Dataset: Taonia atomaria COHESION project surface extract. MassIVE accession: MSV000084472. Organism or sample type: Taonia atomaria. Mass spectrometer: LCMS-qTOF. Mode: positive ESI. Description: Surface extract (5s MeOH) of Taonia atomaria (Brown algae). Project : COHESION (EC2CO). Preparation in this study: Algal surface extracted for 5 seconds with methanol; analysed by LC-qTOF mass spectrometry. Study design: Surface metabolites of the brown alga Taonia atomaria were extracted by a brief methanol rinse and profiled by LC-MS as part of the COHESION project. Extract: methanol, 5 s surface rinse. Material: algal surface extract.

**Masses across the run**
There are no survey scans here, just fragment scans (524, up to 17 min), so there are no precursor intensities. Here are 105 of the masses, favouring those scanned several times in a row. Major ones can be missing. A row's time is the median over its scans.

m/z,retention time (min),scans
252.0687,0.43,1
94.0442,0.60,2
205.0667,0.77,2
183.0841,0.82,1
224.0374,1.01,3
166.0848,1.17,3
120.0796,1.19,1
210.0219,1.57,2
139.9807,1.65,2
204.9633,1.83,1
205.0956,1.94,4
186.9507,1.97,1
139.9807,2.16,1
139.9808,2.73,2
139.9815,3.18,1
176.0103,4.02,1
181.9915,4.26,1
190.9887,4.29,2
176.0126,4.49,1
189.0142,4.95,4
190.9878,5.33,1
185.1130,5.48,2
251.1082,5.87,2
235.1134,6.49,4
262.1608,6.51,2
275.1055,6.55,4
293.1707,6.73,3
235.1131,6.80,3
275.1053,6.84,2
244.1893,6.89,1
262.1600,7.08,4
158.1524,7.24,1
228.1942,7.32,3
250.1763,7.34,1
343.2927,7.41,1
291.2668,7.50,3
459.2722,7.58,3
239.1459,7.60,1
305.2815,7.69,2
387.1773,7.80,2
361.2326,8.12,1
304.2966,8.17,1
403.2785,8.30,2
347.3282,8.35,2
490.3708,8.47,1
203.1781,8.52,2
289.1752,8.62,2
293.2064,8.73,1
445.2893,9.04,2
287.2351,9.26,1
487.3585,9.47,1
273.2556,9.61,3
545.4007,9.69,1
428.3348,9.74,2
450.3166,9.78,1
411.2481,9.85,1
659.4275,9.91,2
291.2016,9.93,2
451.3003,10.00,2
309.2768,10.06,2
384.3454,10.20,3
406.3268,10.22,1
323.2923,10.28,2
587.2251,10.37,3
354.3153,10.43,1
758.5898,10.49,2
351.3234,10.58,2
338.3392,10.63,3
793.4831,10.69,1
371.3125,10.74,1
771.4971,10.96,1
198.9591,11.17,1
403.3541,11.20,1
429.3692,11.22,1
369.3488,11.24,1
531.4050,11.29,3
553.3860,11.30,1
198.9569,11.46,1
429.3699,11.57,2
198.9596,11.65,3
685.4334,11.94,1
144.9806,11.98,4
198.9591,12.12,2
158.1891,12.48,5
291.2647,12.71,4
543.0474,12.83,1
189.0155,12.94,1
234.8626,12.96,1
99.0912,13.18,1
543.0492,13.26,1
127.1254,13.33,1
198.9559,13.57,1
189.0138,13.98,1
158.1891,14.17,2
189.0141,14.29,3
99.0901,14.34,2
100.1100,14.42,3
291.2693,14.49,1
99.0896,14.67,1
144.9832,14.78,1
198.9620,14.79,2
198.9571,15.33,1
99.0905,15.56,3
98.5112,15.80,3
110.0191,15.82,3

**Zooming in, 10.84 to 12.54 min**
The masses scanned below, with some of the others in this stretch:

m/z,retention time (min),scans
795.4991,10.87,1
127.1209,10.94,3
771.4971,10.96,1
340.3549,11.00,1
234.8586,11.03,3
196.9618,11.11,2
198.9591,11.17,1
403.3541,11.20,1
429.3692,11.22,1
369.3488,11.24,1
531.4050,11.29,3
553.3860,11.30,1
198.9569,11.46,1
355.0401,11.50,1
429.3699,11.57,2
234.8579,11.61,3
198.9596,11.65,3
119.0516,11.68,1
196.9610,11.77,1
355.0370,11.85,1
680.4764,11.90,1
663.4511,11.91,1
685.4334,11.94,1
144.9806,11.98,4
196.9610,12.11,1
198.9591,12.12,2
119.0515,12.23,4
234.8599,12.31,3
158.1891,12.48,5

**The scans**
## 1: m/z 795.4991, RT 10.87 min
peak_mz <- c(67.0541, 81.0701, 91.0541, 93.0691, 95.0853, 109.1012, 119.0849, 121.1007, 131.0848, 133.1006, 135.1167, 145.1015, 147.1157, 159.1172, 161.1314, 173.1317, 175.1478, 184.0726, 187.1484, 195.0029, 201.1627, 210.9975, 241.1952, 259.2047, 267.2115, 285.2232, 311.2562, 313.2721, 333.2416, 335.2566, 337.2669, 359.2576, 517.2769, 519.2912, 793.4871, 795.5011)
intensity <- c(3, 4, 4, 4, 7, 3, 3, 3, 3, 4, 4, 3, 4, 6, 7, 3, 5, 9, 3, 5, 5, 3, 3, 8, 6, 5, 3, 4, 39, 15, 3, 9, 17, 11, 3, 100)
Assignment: By mass alone: 161.1314 C12H17+, 159.1172 C12H15+, 95.0853 C7H11+, 93.0691 C7H9+, 91.0541 C7H7+. No formula scored well. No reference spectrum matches.

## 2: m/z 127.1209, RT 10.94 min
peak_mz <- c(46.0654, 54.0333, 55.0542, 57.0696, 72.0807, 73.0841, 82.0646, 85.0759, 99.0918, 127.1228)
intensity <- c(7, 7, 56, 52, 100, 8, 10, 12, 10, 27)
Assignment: Neutral losses: C3H6 to 85.0759. By mass alone: 85.0759 C4H9N2+, 82.0646 C5H8N+, 57.0696 C4H9+, 54.0333 C3H4N+, 46.0654 C2H8N+. No formula scored well. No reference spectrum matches.

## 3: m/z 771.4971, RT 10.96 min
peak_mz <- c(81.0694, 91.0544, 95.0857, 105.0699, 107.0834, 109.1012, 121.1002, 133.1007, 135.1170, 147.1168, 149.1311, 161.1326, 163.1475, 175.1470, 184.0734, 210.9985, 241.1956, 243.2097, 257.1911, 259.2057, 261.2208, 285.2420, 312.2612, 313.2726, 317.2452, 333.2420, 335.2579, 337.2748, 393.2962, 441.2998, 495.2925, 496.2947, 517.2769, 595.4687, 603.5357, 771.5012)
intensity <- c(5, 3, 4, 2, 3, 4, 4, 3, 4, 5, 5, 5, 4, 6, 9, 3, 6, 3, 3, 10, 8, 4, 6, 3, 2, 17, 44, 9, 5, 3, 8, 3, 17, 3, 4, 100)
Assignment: By mass alone: 161.1326 C12H17+, 147.1168 C11H15+, 109.1012 C8H13+, 95.0857 C7H11+, 81.0694 C6H9+. No formula scored well. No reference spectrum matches.

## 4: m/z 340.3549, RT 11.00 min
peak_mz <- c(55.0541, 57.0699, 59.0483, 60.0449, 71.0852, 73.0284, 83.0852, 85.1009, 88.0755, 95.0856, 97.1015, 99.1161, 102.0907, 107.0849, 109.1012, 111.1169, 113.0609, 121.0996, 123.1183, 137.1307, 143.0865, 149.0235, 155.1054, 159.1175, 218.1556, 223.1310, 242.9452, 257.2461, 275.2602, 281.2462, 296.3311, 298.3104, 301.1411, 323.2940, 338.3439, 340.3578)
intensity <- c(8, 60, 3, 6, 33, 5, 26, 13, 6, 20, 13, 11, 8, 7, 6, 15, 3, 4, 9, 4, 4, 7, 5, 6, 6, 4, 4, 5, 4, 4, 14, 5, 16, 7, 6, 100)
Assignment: By mass alone: 111.1169 C8H15+, 95.0856 C7H11+, 83.0852 C6H11+, 71.0852 C5H11+, 57.0699 C4H9+. Candidate ion formulas, none certain: C22H46NO+, score 0.78. Top candidate: [M+H]+ of C22H45NO. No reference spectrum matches.

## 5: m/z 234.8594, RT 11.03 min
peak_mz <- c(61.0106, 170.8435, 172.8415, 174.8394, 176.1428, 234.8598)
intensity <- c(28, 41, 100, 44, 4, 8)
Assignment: Reads as inorganic or metal-containing ion. Estimated probability 0.80.

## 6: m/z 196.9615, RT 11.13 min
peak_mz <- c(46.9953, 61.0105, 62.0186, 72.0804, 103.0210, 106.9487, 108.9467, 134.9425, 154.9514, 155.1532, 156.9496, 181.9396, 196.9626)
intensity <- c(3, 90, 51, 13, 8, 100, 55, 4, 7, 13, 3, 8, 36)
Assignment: Fragment formulas: 154.9514 C3H8BrS+, 106.9487 C2H4Br+, 103.0210 C4H7OS+, 61.0105 C2H5S+. Ion formula probably C5H10BrOS+. Estimated probability 0.61.
Candidates for C5H10BrOS [M]+, with the chance of each: C[S+](C)CC(=O)CBr (in silico) 0.05 | CC(Br)C(=O)[S+](C)C (in silico) 0.04 | CC(=O)C(Br)[S+](C)C (in silico) 0.03 | not listed 0.88

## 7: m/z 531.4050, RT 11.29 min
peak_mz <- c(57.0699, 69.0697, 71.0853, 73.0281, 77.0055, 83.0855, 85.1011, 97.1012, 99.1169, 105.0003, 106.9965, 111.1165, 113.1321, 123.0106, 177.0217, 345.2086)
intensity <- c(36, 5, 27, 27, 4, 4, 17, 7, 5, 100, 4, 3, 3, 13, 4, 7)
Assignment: Assigned product ions: 105.0003 C3H5O2S+, 85.1011 C6H13+, 73.0281 C3H5O2+, 71.0853 C5H11+. Level 3: C30H58O5S | [M+H]+ | CCCCCCCCCCCCOC(=O)CCSCCC(=O)OCCCCCCC(O)CCCCC or isomer Chain isomers are possible.

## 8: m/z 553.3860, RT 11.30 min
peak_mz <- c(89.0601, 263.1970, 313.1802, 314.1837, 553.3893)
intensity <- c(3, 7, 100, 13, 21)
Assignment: Appears at about the same time as scan 7, and together they fit one molecule, C30H58O5S, as [M+H]+ there and [M+Na]+ here. The ion is then C30H58NaO5S+.
Candidates for C30H58O5S [M+Na]+, with the chance of each: Didodecyl 3,3'-sulphinylbispropionate, CCCCCCCCCCCCOC(=O)CC[S+]([O-])CCC(=O)OCCCCCCCCCCCC 0.37 | not listed 0.63

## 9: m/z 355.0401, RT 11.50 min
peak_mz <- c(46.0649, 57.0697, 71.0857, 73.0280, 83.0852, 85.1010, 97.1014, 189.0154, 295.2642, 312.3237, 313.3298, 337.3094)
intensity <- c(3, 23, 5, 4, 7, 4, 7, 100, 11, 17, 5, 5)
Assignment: Ion formula probably C16H12NaO8+. Estimated probability 0.77.

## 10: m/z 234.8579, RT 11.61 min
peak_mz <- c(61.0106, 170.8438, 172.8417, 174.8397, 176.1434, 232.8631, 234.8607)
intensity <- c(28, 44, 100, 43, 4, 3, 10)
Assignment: Reads as inorganic or metal-containing ion. Estimated probability 0.80.

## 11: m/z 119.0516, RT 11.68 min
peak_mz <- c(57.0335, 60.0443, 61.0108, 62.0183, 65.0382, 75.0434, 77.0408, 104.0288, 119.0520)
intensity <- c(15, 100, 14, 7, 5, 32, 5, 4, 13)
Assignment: Peaks explained: 61.0108 C2H5S+, 57.0335 C3H5O+. Ion formula probably C5H11OS+. Much of the strong signal is not assigned to this ion.

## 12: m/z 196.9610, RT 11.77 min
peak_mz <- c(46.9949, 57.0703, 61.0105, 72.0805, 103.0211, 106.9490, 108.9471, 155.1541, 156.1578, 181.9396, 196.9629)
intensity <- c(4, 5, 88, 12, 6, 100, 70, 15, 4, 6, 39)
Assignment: Ion formula probably C5H10BrOS+. Estimated probability 0.61.
Candidates for C5H10BrOS [M]+, with the chance of each: C[S+](C)CC(=O)CBr (in silico) 0.05 | CC(Br)C(=O)[S+](C)C (in silico) 0.04 | CC(=O)C(Br)[S+](C)C (in silico) 0.03 | not listed 0.88

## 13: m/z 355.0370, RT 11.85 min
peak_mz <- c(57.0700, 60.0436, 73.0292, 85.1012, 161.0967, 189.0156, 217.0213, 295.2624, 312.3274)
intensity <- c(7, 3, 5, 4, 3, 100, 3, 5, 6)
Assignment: Fragment formulas: 189.0156 C8H6NaO4+, 73.0292 C3H5O2+. Ion formula probably C16H12NaO8+. Estimated probability 0.77.

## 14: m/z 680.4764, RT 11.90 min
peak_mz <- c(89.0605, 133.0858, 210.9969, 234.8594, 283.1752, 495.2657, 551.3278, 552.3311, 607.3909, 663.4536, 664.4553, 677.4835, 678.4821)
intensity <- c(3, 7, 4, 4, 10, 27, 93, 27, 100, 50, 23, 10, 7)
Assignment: Neutral losses: NH3 to 663.4536. Assigned product ions: 663.4536 C42H64O4P+, 607.3909 C38H56O4P+, 551.3278 C34H48O4P+. [M+NH4]+ of C42H63O4P, probably Tris(2,4-di-tert-butylphenyl)phosphate, CC(C)(C)c1ccc(OP(=O)(Oc2ccc(C(C)(C)C)cc2C(C)(C)C)Oc2ccc(C(C)(C)C)cc2C(C)(C)C)c(C(C)(C)C)c1. Estimated probability 0.77. Likely class: Organic phosphoric acids and derivatives.
Candidates for C42H63O4P [M+NH4]+, with the chance of each: Tris(2,4-di-tert-butylphenyl)phosphate, CC(C)(C)c1ccc(OP(=O)(Oc2ccc(C(C)(C)C)cc2C(C)(C)C)Oc2ccc(C(C)(C)C)cc2C(C)(C)C)c(C(C)(C)C)c1 0.77 | not listed 0.23

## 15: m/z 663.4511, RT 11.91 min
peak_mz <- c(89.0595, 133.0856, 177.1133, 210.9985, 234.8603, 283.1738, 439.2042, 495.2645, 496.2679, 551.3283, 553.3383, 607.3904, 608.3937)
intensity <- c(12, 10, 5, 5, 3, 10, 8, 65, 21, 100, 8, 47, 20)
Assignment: Elutes with scan 14, and the two masses fit one molecule, C42H63O4P, as [M+NH4]+ there and [M+H]+ here. Fragment formulas: 607.3904 C38H56O4P+, 551.3283 C34H48O4P+, 495.2645 C30H40O4P+, 439.2042 C26H32O4P+. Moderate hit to Tris(2,4-di-tert-butylphenyl)phosphate, CC(C)(C)c1ccc(OP(=O)(Oc2ccc(C(C)(C)C)cc2C(C)(C)C)Oc2ccc(C(C)(C)C)cc2C(C)(C)C)c(C(C)(C)C)c1; C42H63O4P as [M+H]+. The formula is firmer than the structure.

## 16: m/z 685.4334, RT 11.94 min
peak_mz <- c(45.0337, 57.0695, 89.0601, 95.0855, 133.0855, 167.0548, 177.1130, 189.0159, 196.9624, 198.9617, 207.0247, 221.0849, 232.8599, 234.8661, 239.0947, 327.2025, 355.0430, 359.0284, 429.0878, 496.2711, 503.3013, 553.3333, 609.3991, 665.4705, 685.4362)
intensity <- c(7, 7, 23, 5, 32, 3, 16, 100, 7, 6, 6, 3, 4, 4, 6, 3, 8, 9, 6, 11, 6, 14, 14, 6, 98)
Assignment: Comes out with scan 14, and together they fit one molecule, C42H63O4P, as [M+NH4]+ there and [M+Na]+ here. So this ion is probably C42H63NaO4P+.

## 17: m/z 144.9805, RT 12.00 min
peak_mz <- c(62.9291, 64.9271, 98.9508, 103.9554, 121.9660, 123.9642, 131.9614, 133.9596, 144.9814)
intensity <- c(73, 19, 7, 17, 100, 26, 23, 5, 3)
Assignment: Reads as inorganic or metal-containing ion. Estimated probability 0.80.

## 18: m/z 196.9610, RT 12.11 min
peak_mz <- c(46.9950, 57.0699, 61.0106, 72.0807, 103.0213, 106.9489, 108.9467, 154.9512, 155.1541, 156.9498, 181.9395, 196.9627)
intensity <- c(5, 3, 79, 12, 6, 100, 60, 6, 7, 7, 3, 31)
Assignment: Peaks explained: 106.9489 C2H4Br+, 103.0213 C4H7OS+, 61.0106 C2H5S+. Ion formula probably C5H10BrOS+. Estimated probability 0.61.
Candidates for C5H10BrOS [M]+, with the chance of each: C[S+](C)CC(=O)CBr (in silico) 0.05 | CC(Br)C(=O)[S+](C)C (in silico) 0.04 | CC(=O)C(Br)[S+](C)C (in silico) 0.03 | not listed 0.88

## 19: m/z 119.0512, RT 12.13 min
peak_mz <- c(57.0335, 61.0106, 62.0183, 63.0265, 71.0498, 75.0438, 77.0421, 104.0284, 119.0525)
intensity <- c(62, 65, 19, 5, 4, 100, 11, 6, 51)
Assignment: Neutral losses: C2H2O to 77.0421. Ion formula C5H11OS+; adduct and structure open. Estimated probability 0.98.

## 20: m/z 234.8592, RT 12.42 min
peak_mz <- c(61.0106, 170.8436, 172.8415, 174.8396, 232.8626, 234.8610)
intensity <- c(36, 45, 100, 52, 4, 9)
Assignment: Reads as inorganic or metal-containing ion. Estimated probability 0.80.

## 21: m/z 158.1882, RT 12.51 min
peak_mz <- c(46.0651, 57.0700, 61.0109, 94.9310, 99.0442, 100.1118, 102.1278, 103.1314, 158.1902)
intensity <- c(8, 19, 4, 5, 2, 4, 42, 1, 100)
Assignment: Ion C10H24N+, likely [M+H]+ of C10H23N; structure open. Estimated probability 0.89. Likely class: Organonitrogen compounds.
Candidates for C10H23N [M+H]+, with the chance of each: N-butyl-N-ethylbutan-1-amine, CCCCN(CC)CCCC 0.08 | N,N-dipropylbutan-1-amine, CCCCN(CCC)CCC 0.06 | not listed 0.86

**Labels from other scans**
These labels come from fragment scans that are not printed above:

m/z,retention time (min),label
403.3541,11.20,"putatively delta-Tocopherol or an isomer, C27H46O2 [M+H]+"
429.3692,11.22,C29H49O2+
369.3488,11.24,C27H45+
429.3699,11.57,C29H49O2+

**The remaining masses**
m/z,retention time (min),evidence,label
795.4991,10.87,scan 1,unknown
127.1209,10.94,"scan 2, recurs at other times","unknown (perhaps background, or a peak's tail)"
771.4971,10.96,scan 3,unknown
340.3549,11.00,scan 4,unknown
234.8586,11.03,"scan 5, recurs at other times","probably an inorganic or metal-containing ion (perhaps background, or a peak's tail)"
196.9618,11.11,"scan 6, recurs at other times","tentatively C5H10BrOS+ (perhaps background, or a peak's tail)"
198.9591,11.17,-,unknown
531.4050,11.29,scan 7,"tentatively CCCCCCCCCCCCOC(=O)CCSCCC(=O)OCCCCCCC(O)CCCCC or an isomer, C30H58O5S [M+H]+, usually a lab contaminant"
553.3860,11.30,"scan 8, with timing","probably [M+Na]+ of the molecule that gives 531.4050 (tentatively CCCCCCCCCCCCOC(=O)CCSCCC(=O)OCCCCCCC(O)CCCCC or an isomer), usually a lab contaminant"
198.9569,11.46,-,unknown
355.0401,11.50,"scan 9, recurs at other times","tentatively C16H12NaO8+ (perhaps background, or a peak's tail)"
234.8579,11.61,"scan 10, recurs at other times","probably an inorganic or metal-containing ion (perhaps background, or a peak's tail)"
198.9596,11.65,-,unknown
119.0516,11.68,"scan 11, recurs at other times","tentatively C5H11OS+ (the spectrum may be mixed) (perhaps background, or a peak's tail)"
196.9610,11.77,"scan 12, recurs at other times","tentatively C5H10BrOS+ (perhaps background, or a peak's tail)"
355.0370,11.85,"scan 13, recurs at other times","tentatively C16H12NaO8+ (perhaps background, or a peak's tail)"
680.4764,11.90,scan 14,"likely Tris(2,4-di-tert-butylphenyl)phosphate, C42H63O4P [M+NH4]+, usually a lab contaminant"
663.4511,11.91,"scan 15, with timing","probably [M+H]+ of the molecule that gives 680.4764 (likely Tris(2,4-di-tert-butylphenyl)phosphate), usually a lab contaminant"
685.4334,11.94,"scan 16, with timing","probably [M+Na]+ of the molecule that gives 680.4764 (likely Tris(2,4-di-tert-butylphenyl)phosphate), usually a lab contaminant"
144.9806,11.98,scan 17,probably an inorganic or metal-containing ion
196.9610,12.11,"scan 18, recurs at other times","tentatively C5H10BrOS+ (perhaps background, or a peak's tail)"
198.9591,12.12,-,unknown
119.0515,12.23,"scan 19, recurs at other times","C5H11OS+ (perhaps background, or a peak's tail)"
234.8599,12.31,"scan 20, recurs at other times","probably an inorganic or metal-containing ion (perhaps background, or a peak's tail)"
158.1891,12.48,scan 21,probably C10H23N [M+H]+

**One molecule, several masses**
- At 11.29 min, 2 masses probably come from one molecule, tentatively CCCCCCCCCCCCOC(=O)CCSCCC(=O)OCCCCCCC(O)CCCCC or an isomer (C30H58O5S), usually a lab contaminant: 531.4050 [M+H]+ and 553.3860 [M+Na]+.
- At 11.90 min, 3 masses probably come from one molecule, likely Tris(2,4-di-tert-butylphenyl)phosphate (C42H63O4P), usually a lab contaminant: 680.4764 [M+NH4]+, 663.4511 [M+H]+ and 685.4334 [M+Na]+.